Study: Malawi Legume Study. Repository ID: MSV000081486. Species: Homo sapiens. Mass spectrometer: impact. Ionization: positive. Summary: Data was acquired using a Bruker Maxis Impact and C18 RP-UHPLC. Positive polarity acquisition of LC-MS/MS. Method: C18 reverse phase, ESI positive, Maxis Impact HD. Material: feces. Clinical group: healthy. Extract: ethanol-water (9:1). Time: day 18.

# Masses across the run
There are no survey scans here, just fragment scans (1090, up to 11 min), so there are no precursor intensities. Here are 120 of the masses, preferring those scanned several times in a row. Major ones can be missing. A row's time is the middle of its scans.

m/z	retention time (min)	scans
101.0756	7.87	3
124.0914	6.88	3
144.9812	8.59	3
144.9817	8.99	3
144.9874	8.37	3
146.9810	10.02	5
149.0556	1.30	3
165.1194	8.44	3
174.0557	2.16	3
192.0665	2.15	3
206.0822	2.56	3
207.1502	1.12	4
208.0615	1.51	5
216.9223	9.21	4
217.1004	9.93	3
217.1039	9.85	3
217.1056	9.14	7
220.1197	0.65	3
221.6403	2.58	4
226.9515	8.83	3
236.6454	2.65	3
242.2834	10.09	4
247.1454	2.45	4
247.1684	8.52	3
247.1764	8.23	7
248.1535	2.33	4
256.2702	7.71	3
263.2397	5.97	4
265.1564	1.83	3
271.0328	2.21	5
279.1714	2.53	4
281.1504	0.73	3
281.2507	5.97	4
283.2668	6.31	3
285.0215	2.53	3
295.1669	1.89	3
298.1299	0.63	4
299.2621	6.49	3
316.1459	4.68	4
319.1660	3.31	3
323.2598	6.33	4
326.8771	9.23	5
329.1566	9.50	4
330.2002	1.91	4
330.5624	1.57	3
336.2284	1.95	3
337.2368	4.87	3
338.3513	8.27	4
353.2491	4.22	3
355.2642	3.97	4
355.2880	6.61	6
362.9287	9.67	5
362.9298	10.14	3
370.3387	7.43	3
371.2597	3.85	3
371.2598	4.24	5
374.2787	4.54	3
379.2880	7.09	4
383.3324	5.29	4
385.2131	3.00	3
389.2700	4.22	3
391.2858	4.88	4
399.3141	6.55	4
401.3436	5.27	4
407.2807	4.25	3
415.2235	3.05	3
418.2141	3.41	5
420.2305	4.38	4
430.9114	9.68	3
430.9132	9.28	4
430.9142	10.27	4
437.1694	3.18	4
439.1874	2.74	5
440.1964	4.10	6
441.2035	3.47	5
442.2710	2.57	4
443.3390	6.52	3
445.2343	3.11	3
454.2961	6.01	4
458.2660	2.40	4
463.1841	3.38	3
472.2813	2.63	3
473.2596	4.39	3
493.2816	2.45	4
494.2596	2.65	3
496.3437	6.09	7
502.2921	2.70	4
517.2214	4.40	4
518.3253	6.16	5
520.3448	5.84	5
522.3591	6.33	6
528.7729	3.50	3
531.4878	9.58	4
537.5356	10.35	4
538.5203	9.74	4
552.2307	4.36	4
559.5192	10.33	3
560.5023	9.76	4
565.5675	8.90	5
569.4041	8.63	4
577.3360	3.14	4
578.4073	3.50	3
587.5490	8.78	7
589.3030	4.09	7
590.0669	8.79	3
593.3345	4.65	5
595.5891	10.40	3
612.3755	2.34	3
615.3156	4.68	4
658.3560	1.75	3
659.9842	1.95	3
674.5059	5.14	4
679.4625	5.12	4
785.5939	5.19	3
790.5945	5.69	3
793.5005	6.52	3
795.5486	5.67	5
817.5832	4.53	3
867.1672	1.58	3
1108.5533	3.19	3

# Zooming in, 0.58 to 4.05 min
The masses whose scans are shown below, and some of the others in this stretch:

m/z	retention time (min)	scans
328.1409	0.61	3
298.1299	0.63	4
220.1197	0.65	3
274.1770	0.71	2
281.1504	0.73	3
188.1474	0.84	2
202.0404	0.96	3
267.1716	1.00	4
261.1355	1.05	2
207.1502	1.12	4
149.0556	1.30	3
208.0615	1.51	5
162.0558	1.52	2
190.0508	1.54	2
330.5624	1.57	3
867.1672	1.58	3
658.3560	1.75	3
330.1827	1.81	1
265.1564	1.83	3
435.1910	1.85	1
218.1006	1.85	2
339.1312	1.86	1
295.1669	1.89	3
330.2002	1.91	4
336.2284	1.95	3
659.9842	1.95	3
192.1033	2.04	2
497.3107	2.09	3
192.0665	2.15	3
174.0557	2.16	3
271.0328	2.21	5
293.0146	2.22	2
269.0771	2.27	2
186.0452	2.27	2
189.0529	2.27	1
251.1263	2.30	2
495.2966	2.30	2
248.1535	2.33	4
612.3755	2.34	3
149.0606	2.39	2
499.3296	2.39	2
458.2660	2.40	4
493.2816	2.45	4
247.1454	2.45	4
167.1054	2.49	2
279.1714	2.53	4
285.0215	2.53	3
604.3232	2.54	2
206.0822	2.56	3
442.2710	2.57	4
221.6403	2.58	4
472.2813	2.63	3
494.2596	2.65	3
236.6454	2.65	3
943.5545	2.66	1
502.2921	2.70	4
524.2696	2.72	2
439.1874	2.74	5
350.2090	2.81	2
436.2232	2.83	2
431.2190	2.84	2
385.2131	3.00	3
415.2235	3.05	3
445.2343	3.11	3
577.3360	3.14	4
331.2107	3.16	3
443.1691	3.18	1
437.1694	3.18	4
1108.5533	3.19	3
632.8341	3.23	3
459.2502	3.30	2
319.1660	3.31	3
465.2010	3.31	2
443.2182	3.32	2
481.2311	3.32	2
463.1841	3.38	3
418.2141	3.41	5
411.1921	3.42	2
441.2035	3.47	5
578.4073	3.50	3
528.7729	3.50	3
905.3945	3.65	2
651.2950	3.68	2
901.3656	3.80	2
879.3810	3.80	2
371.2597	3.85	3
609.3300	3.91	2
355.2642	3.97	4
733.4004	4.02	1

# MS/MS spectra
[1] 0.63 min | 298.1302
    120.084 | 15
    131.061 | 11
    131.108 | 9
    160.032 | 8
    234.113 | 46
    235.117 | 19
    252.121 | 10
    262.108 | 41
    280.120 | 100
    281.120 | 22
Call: Likely formula C14H19NO6 ([M+H]+, ion C14H20NO6+). Estimated probability 0.77.
Peak formulas, by exact mass:
  131.108 = C7H15O2+ loss of C7H5NO4
  234.113 = C13H16NO3+ loss of CH2O2 + H2O
  262.108 = C14H16NO4+ loss of 2 H2O
  280.120 = C14H18NO5+ loss of H2O

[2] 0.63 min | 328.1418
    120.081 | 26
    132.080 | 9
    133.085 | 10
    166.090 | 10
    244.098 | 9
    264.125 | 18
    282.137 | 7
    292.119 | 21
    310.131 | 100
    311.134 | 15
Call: Tentative composition C15H22NO7+. Estimated probability 0.53.
Peak formulas, by exact mass:
  120.081 = C8H10N+
  132.080 = C9H10N+ loss of C6H12O7
  133.085 = C6H13O3+ loss of C9H9NO4
  244.098 = C14H14NO3+
  264.125 = C14H18NO4+ loss of CH2O2 + H2O
  292.119 = C15H18NO5+ loss of 2 H2O
  310.131 = C15H20NO6+ loss of H2O

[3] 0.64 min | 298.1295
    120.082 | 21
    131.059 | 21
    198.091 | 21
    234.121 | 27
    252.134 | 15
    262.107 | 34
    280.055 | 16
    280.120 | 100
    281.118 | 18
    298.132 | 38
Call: Tentative composition C14H20NO6+. Estimated probability 0.53.
Peak formulas, by exact mass:
  120.082 = C8H10N+ loss of C6H10O6
  198.091 = C13H12NO+
  262.107 = C14H16NO4+ loss of 2 H2O
  280.120 = C14H18NO5+ loss of H2O
  298.132 = C14H20NO6+ (precursor)

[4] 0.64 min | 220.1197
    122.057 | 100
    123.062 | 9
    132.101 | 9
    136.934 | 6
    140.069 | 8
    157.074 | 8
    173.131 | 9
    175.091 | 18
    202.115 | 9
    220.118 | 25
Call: Ion formula C9H18NO5+; adduct and structure open. A better scan would help confirm this. Estimated probability 0.90.
Peak formulas, by exact mass:
  132.101 = C6H14NO2+ loss of C3H4O3
  220.118 = C9H18NO5+ (precursor)

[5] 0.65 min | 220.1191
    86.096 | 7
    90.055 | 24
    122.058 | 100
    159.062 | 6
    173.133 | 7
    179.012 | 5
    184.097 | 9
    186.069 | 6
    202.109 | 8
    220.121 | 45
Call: Likely pantothenic acid, CC(C)(CO)C(O)C(=O)NCCC(=O)O (C9H17NO5, [M+H]+). Estimated probability 0.80. Likely class: Organooxygen compounds. A better scan would help confirm this.
Chance of each structure for C9H17NO5 [M+H]+:
  80% pantothenic acid, CC(C)(CO)C(O)C(=O)NCCC(=O)O
  20% none of these
Peak formulas, by exact mass:
  86.096 = C5H12N+ loss of C4H6O5
  90.055 = C3H8NO2+ loss of C6H10O3
  184.097 = C9H14NO3+ loss of 2 H2O
  202.109 = C9H16NO4+ loss of H2O
  220.121 = C9H18NO5+ (precursor)

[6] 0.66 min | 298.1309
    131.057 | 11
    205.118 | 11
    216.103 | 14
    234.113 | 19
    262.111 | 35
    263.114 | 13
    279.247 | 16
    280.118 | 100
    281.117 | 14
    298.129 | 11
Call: Tentative composition C14H20NO6+. A better scan would help confirm this. Estimated probability 0.88.
Peak formulas, by exact mass:
  216.103 = C13H14NO2+
  234.113 = C13H16NO3+ loss of CH2O2 + H2O
  280.118 = C14H18NO5+ loss of H2O
  298.129 = C14H20NO6+ (precursor)

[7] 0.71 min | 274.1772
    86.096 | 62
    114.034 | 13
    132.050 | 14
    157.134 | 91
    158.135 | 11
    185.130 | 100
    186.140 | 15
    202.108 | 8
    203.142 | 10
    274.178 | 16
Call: Likely formula C12H23N3O4 ([M+H]+, ion C12H24N3O4+). A better scan would help confirm this. Estimated probability 0.82.
Chance of each structure for C12H23N3O4 [M+H]+:
  26% Ala-Leu-Ala, CC(C)CC(NC(=O)C(C)N)C(=O)NC(C)C(=O)O
  15% Leu-Ala-Ala, CC(C)CC(N)C(=O)NC(C)C(=O)NC(C)C(=O)O
  9% Ile-Ala-Ala, CCC(C)C(N)C(=O)NC(C)C(=O)NC(C)C(=O)O
  7% Ala-Ile-Ala, CCC(C)C(NC(=O)C(C)N)C(=O)NC(C)C(=O)O
  43% none of these
Peak formulas, by exact mass:
  86.096 = C5H12N+ loss of C7H12N2O4
  157.134 = C8H17N2O+ loss of C4H7NO3
  202.108 = C9H16NO4+ loss of C3H8N2
  274.178 = C12H24N3O4+ (precursor)

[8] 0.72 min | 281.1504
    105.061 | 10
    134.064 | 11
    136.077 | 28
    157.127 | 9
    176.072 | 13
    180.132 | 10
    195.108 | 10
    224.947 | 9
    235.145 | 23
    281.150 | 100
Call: Likely formula C14H20N2O4 ([M+H]+, ion C14H21N2O4+).

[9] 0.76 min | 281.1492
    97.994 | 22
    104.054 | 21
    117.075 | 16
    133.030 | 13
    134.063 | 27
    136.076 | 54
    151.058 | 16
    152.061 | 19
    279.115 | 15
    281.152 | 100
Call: Tentative composition C14H21N2O4+. A better scan would help confirm this.

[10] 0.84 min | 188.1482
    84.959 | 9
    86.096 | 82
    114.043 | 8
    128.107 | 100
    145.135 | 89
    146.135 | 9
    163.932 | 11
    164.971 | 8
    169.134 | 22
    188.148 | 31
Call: Fragments with one fitting formula: 86.096 C5H12N+. Commonly read as 86.096 (leucine or isoleucine immonium), though other structures fit. No confident formula. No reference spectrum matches.

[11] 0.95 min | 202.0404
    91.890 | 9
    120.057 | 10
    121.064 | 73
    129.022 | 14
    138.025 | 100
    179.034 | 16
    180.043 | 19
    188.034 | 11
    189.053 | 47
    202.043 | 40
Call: Losses from the precursor: CH2O2 + H2O to 138.025. No confident formula. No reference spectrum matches.

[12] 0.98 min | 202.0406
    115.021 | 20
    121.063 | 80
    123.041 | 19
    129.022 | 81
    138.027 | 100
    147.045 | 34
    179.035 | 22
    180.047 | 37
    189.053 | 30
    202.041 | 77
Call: No confident formula. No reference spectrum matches.

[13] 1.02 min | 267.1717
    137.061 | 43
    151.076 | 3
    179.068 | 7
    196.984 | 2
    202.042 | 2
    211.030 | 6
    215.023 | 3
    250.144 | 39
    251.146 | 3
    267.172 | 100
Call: Likely formula C14H22N2O3 ([M+H]+, ion C14H23N2O3+). A better scan would help confirm this. Estimated probability 0.78.
Chance of each structure for C14H22N2O3 [M+H]+:
  12% COc1cc(CCC(=O)NCCCCN)ccc1O
  88% none of these
Peak formulas, by exact mass:
  137.061 = C8H9O2+ loss of C6H14N2O
  151.076 = C9H11O2+ loss of C5H12N2O
  250.144 = C14H20NO3+ loss of NH3
  267.172 = C14H23N2O3+ (precursor)

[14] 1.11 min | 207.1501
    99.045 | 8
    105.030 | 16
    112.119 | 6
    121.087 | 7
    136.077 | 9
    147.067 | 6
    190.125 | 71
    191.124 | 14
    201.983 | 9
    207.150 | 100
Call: Ion formula C12H19N2O+; adduct and structure open. A better scan would help confirm this.

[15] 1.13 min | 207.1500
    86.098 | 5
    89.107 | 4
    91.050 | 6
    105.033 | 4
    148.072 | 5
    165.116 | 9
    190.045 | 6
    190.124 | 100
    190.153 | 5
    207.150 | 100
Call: Tentative composition C12H19N2O+. Estimated probability 0.55.
Peak formulas, by exact mass:
  86.098 = C5H12N+ loss of C7H7NO
  89.107 = C4H13N2+ loss of C8H6O
  105.033 = C7H5O+ loss of C5H14N2
  190.124 = C12H16NO+ loss of NH3
  207.150 = C12H19N2O+ (precursor)

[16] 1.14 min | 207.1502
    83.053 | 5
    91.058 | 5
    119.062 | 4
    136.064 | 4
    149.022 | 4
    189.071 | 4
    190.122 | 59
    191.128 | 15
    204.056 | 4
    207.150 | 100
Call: Likely formula C12H18N2O ([M+H]+, ion C12H19N2O+). A better scan would help confirm this. Estimated probability 0.87.
Chance of each structure for C12H18N2O [M+H]+:
  18% N-(4-aminobutyl)-2-phenylacetamide, NCCCCNC(=O)Cc1ccccc1 (in silico)
  82% none of these
Peak formulas, by exact mass:
  190.122 = C12H16NO+ loss of NH3
  207.150 = C12H19N2O+ (precursor)

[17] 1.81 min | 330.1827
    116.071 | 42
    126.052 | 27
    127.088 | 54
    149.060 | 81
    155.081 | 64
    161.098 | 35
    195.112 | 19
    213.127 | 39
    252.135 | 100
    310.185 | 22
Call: Losses from the precursor: C6H6 to 252.135. Fragments with one fitting formula: 127.088 C6H11N2O+, 116.071 C5H10NO2+. No confident formula. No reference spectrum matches.

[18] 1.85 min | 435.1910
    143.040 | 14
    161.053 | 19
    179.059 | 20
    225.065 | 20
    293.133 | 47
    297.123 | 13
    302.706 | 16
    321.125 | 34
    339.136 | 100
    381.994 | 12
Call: Tentative composition C25H27N2O5+. Estimated probability 0.55.
Peak formulas, by exact mass:
  179.059 = C12H7N2+
  225.065 = C13H9N2O2+
  293.133 = C23H17+
  297.123 = C17H17N2O3+ loss of C8H10O2

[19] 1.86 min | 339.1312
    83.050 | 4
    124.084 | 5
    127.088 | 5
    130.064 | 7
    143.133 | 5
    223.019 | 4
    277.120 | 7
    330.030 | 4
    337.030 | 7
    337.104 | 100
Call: Tentative composition C17H20N2NaO4+. This ion alone may not settle the call. Much of the strong signal is not assigned to this ion.

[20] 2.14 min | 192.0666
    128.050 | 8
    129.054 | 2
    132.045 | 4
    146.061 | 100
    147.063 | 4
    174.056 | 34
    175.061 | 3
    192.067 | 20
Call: Likely (2-oxo-2,3-dihydro-1H-indol-3-yl)acetic acid, O=C(O)CC1C(O)=Nc2ccccc21 (C10H9NO3, [M+H]+). Estimated probability 0.78.
Chance of each structure for C10H9NO3 [M+H]+:
  78% (2-oxo-2,3-dihydro-1H-indol-3-yl)acetic acid, O=C(O)CC1C(O)=Nc2ccccc21
  3% 4-hydroxy-1,2-dihydroquinoline-2-carboxylic acid, O=C(O)C1C=C(O)c2ccccc2N1
  19% none of these
Peak formulas, by exact mass:
  128.050 = C9H6N+ loss of CH2O2 + H2O
  146.061 = C9H8NO+ loss of CH2O2
  174.056 = C10H8NO2+ loss of H2O
  192.067 = C10H10NO3+ (precursor)

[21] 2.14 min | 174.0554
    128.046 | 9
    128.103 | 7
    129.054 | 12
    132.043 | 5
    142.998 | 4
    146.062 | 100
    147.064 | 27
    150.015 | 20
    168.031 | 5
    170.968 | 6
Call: Elutes with scan 20, and together they fit one molecule, C10H9NO3, as [M+H]+ there and [M+H-H2O]+ here. So this ion is probably C10H8NO2+.

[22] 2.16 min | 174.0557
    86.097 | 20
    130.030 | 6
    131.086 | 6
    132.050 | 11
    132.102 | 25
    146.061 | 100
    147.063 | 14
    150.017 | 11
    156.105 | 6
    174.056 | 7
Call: Appears at about the same time as scan 20, and the two masses fit one molecule, C10H9NO3, as [M+H]+ there and [M+H-H2O]+ here. That would make the ion C10H8NO2+.
Peak formulas, by exact mass:
  146.061 = C9H8NO+ loss of CO
  174.056 = C10H8NO2+ (precursor)

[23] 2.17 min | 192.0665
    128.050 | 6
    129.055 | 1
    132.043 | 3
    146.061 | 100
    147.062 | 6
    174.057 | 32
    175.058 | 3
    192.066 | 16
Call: Likely (2-oxo-2,3-dihydro-1H-indol-3-yl)acetic acid, O=C(O)CC1C(O)=Nc2ccccc21 (C10H9NO3, [M+H]+). Estimated probability 0.78. Likely class: Indoles and derivatives.
Chance of each structure for C10H9NO3 [M+H]+:
  78% (2-oxo-2,3-dihydro-1H-indol-3-yl)acetic acid, O=C(O)CC1C(O)=Nc2ccccc21
  3% 4-hydroxy-1,2-dihydroquinoline-2-carboxylic acid, O=C(O)C1C=C(O)c2ccccc2N1
  19% none of these
Peak formulas, by exact mass:
  128.050 = C9H6N+ loss of CH2O2 + H2O
  146.061 = C9H8NO+ loss of CH2O2
  192.066 = C10H10NO3+ (precursor)

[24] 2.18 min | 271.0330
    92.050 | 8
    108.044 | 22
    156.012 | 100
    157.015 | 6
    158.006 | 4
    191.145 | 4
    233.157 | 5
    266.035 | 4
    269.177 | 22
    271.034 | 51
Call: [M+H]+ of C9H10N4O2S2; best candidate, uncertain: sulfamethizole, Cc1nnc(NS(=O)(=O)c2ccc(N)cc2)s1. A better scan would help confirm this. Estimated probability 0.53.
Chance of each structure for C9H10N4O2S2 [M+H]+:
  53% sulfamethizole, Cc1nnc(NS(=O)(=O)c2ccc(N)cc2)s1
  47% none of these
Peak formulas, by exact mass:
  92.050 = C6H6N+ loss of C3H5N3O2S2
  108.044 = C6H6NO+ loss of C3H5N3OS2
  156.012 = C6H6NO2S+ loss of C3H5N3S
  271.034 = C9H11N4O2S2+ (precursor)

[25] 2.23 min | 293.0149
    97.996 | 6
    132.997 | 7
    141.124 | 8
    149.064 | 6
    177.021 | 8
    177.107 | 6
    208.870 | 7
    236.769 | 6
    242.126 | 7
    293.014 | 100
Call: Comes out with scan 24, and the two masses fit one molecule, C9H10N4O2S2, as [M+H]+ there and [M+Na]+ here. The ion is then C9H10N4NaO2S2+.

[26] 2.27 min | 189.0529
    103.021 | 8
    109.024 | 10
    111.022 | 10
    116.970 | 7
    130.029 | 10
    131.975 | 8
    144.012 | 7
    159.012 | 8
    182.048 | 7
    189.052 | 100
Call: Tentative composition C9H10NaO3+. This ion alone may not settle the call.

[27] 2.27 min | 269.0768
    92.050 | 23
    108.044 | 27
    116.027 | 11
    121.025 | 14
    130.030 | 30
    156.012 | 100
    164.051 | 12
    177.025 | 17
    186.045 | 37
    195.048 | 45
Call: Fragments with one fitting formula: 92.050 C6H6N+. No confident formula. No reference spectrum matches.

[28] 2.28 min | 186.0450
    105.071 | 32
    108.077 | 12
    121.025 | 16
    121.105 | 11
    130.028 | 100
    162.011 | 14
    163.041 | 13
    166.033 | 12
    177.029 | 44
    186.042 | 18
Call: No confident formula. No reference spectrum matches.

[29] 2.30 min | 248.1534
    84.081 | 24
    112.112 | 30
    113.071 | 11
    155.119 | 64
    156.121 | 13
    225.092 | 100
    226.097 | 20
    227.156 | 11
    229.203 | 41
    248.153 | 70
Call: Fragments with one fitting formula: 155.119 C8H15N2O+, 113.071 C5H9N2O+, 112.112 C7H14N+, 84.081 C5H10N+. Commonly read as 84.081 (lysine or pipecolate immonium), though other structures fit. No confident formula. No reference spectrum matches.

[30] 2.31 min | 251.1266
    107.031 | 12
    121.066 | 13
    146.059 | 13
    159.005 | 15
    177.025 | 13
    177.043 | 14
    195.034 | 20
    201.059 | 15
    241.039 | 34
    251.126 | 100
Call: Tentative composition C12H20NaO4+. A better scan would help confirm this. Much of the strong signal is not assigned to this ion.

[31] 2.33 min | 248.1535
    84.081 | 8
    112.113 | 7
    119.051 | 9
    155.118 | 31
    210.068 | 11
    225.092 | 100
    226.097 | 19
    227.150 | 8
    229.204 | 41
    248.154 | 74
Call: Fragments with one fitting formula: 112.113 C7H14N+, 84.081 C5H10N+. No confident formula. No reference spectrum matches.

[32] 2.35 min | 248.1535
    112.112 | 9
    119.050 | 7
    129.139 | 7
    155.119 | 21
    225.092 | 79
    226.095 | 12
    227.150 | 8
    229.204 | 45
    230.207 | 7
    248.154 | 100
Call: Fragments with one fitting formula: 155.119 C8H15N2O+, 129.139 C7H17N2+, 112.112 C7H14N+. No confident formula. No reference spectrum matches.

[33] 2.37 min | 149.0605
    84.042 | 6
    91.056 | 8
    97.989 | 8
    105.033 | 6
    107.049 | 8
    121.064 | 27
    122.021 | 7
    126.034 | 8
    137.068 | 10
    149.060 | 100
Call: Likely formula C9H8O2 ([M+H]+, ion C9H9O2+).

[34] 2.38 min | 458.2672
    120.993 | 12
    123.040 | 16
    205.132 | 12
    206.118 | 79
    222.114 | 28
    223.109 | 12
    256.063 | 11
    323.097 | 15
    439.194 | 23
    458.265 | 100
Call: Likely formula C25H35N3O5 ([M+H]+, ion C25H36N3O5+). Estimated probability 0.89. Likely class: Phenols. A better scan would help confirm this.
Chance of each structure for C25H35N3O5 [M+H]+:
  13% O=C(CCc1ccc(O)c(O)c1)NCCCCNCCCNC(=O)CCc1cccc(O)c1 (in silico)
  3% O=C(CCc1ccc(O)c(O)c1)NCCCCNCCCNC(=O)CCc1ccc(O)cc1 (in silico)
  84% none of these
Peak formulas, by exact mass:
  123.040 = C2H7N2O4+
  206.118 = C12H16NO2+
  222.114 = C12H16NO3+
  223.109 = C11H15N2O3+
  458.265 = C25H36N3O5+ (precursor)

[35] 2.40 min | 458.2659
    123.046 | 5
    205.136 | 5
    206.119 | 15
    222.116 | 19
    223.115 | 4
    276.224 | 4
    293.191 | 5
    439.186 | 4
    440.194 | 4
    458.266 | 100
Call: Likely formula C25H35N3O5 ([M+H]+, ion C25H36N3O5+). Estimated probability 0.91. Likely class: Phenols. A better scan would help confirm this.
Chance of each structure for C25H35N3O5 [M+H]+:
  14% O=C(CCc1ccc(O)c(O)c1)NCCCCNCCCNC(=O)CCc1cccc(O)c1 (in silico)
  3% O=C(CCc1ccc(O)c(O)c1)NCCCCNCCCNC(=O)CCc1ccc(O)cc1 (in silico)
  83% none of these
Peak formulas, by exact mass:
  293.191 = C21H25O+ loss of C4H11N3O4
  458.266 = C25H36N3O5+ (precursor)

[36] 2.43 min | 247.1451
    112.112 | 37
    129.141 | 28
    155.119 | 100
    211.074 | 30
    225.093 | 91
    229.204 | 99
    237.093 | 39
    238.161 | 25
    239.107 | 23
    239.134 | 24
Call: Tentative composition C14H19N2O2+. A better scan would help confirm this. Much of the strong signal is not assigned to this ion.

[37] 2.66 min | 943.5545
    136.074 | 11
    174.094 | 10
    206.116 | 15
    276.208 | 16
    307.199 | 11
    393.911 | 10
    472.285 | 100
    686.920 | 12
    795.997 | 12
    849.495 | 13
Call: Tentative composition C52H75N6O10+. This ion alone may not settle the call. Estimated probability 0.64.
Peak formulas, by exact mass:
  276.208 = C16H26N3O+

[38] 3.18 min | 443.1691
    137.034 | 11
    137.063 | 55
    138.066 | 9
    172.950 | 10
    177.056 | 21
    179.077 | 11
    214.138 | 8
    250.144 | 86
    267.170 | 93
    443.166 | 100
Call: Tentative composition C22H28NaO8+. A better scan would help confirm this.

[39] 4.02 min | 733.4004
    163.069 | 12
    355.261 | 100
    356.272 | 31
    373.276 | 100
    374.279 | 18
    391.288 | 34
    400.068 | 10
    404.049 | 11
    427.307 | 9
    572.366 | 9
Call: Tentative composition C36H61O15+. Estimated probability 0.84.
Peak formulas, by exact mass:
  355.261 = C24H35O2+
  373.276 = C24H37O3+
  427.307 = C24H43O6+

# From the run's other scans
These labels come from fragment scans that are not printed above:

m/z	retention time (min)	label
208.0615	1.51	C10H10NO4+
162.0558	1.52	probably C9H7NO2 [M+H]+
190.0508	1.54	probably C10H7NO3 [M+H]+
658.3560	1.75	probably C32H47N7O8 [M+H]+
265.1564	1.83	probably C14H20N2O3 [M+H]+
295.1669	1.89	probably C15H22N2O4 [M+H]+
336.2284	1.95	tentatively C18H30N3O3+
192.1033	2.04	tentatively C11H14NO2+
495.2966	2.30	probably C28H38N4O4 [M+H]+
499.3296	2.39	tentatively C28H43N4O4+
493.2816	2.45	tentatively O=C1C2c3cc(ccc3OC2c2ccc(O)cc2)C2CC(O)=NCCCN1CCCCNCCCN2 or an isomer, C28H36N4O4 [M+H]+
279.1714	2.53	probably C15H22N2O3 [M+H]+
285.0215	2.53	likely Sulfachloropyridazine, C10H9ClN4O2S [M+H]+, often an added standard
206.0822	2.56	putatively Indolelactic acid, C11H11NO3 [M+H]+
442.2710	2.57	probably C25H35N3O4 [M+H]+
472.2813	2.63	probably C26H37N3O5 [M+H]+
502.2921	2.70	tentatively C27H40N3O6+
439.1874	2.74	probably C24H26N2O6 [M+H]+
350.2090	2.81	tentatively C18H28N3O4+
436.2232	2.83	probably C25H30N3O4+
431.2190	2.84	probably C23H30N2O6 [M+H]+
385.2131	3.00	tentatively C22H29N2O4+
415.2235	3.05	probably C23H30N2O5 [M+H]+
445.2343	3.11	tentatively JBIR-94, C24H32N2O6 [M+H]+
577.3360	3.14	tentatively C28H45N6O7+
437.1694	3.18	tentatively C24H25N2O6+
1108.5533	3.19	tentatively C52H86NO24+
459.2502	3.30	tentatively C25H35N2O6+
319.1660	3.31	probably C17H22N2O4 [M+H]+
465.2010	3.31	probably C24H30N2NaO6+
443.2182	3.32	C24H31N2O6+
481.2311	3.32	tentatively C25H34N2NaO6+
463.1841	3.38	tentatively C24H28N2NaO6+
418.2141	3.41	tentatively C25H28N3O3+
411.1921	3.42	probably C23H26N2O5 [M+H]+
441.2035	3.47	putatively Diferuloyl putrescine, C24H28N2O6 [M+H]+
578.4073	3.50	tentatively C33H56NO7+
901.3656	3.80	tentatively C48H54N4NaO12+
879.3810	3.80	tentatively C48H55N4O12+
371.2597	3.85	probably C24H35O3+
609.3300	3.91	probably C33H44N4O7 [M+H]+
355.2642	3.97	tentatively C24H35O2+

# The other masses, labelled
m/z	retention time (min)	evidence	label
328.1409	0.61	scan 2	tentatively C15H22NO7+
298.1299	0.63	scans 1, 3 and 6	probably C14H19NO6 [M+H]+
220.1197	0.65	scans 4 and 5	likely pantothenic acid, C9H17NO5 [M+H]+
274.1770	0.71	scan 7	probably C12H23N3O4 [M+H]+
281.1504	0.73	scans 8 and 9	probably C14H20N2O4 [M+H]+
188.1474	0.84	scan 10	not assigned
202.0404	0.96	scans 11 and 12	not assigned
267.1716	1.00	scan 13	probably C14H22N2O3 [M+H]+
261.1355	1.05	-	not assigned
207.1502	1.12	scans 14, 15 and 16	probably C12H18N2O [M+H]+
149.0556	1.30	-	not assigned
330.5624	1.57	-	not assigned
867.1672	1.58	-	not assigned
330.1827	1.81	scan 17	not assigned
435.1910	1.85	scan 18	tentatively C25H27N2O5+
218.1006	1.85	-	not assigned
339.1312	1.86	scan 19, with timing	tentatively C17H20N2NaO4+ (the spectrum may be mixed), though it may just be [M+2Na-H]+ of the molecule that gives 295.1669 (C15H22N2O4)
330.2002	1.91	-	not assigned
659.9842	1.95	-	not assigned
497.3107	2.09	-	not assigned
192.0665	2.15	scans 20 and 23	likely (2-oxo-2,3-dihydro-1H-indol-3-yl)acetic acid, C10H9NO3 [M+H]+
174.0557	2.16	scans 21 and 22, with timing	probably [M+H-H2O]+ of the molecule that gives 192.0665 (likely (2-oxo-2,3-dihydro-1H-indol-3-yl)acetic acid)
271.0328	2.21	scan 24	tentatively sulfamethizole, C9H10N4O2S2 [M+H]+, often an added standard
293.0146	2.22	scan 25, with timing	probably [M+Na]+ of the molecule that gives 271.0328 (tentatively sulfamethizole), often an added standard
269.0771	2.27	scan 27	not assigned
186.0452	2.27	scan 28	not assigned
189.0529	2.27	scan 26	tentatively C9H10NaO3+
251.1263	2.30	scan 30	tentatively C12H20NaO4+ (the spectrum may be mixed)
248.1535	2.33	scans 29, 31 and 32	not assigned
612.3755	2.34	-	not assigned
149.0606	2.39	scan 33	probably C9H8O2 [M+H]+
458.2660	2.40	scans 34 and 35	probably C25H35N3O5 [M+H]+
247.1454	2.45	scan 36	tentatively C14H19N2O2+ (the spectrum may be mixed)
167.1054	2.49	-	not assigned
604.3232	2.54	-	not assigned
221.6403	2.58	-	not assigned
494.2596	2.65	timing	probably [M+Na]+ of the molecule that gives 472.2813 (C26H37N3O5)
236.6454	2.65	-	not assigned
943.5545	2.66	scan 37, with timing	probably [2M+H]+ of the molecule that gives 472.2813 (C26H37N3O5)
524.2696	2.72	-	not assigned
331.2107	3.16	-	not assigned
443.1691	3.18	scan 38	tentatively C22H28NaO8+
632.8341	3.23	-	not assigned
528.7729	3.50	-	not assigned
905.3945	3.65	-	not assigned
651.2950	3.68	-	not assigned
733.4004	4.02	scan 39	tentatively C36H61O15+

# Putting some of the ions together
- At 2.15 min, 2 masses probably come from one molecule, likely (2-oxo-2,3-dihydro-1H-indol-3-yl)acetic acid (C10H9NO3): 192.0665 [M+H]+ and 174.0557 [M+H-H2O]+.
- At 2.21 min, 2 masses probably come from one molecule, tentatively sulfamethizole (C9H10N4O2S2), often an added standard: 271.0328 [M+H]+ and 293.0146 [M+Na]+.
- At 2.63 min, 3 masses probably come from one molecule, C26H37N3O5: 472.2813 [M+H]+, 494.2596 [M+Na]+ and 943.5545 [2M+H]+.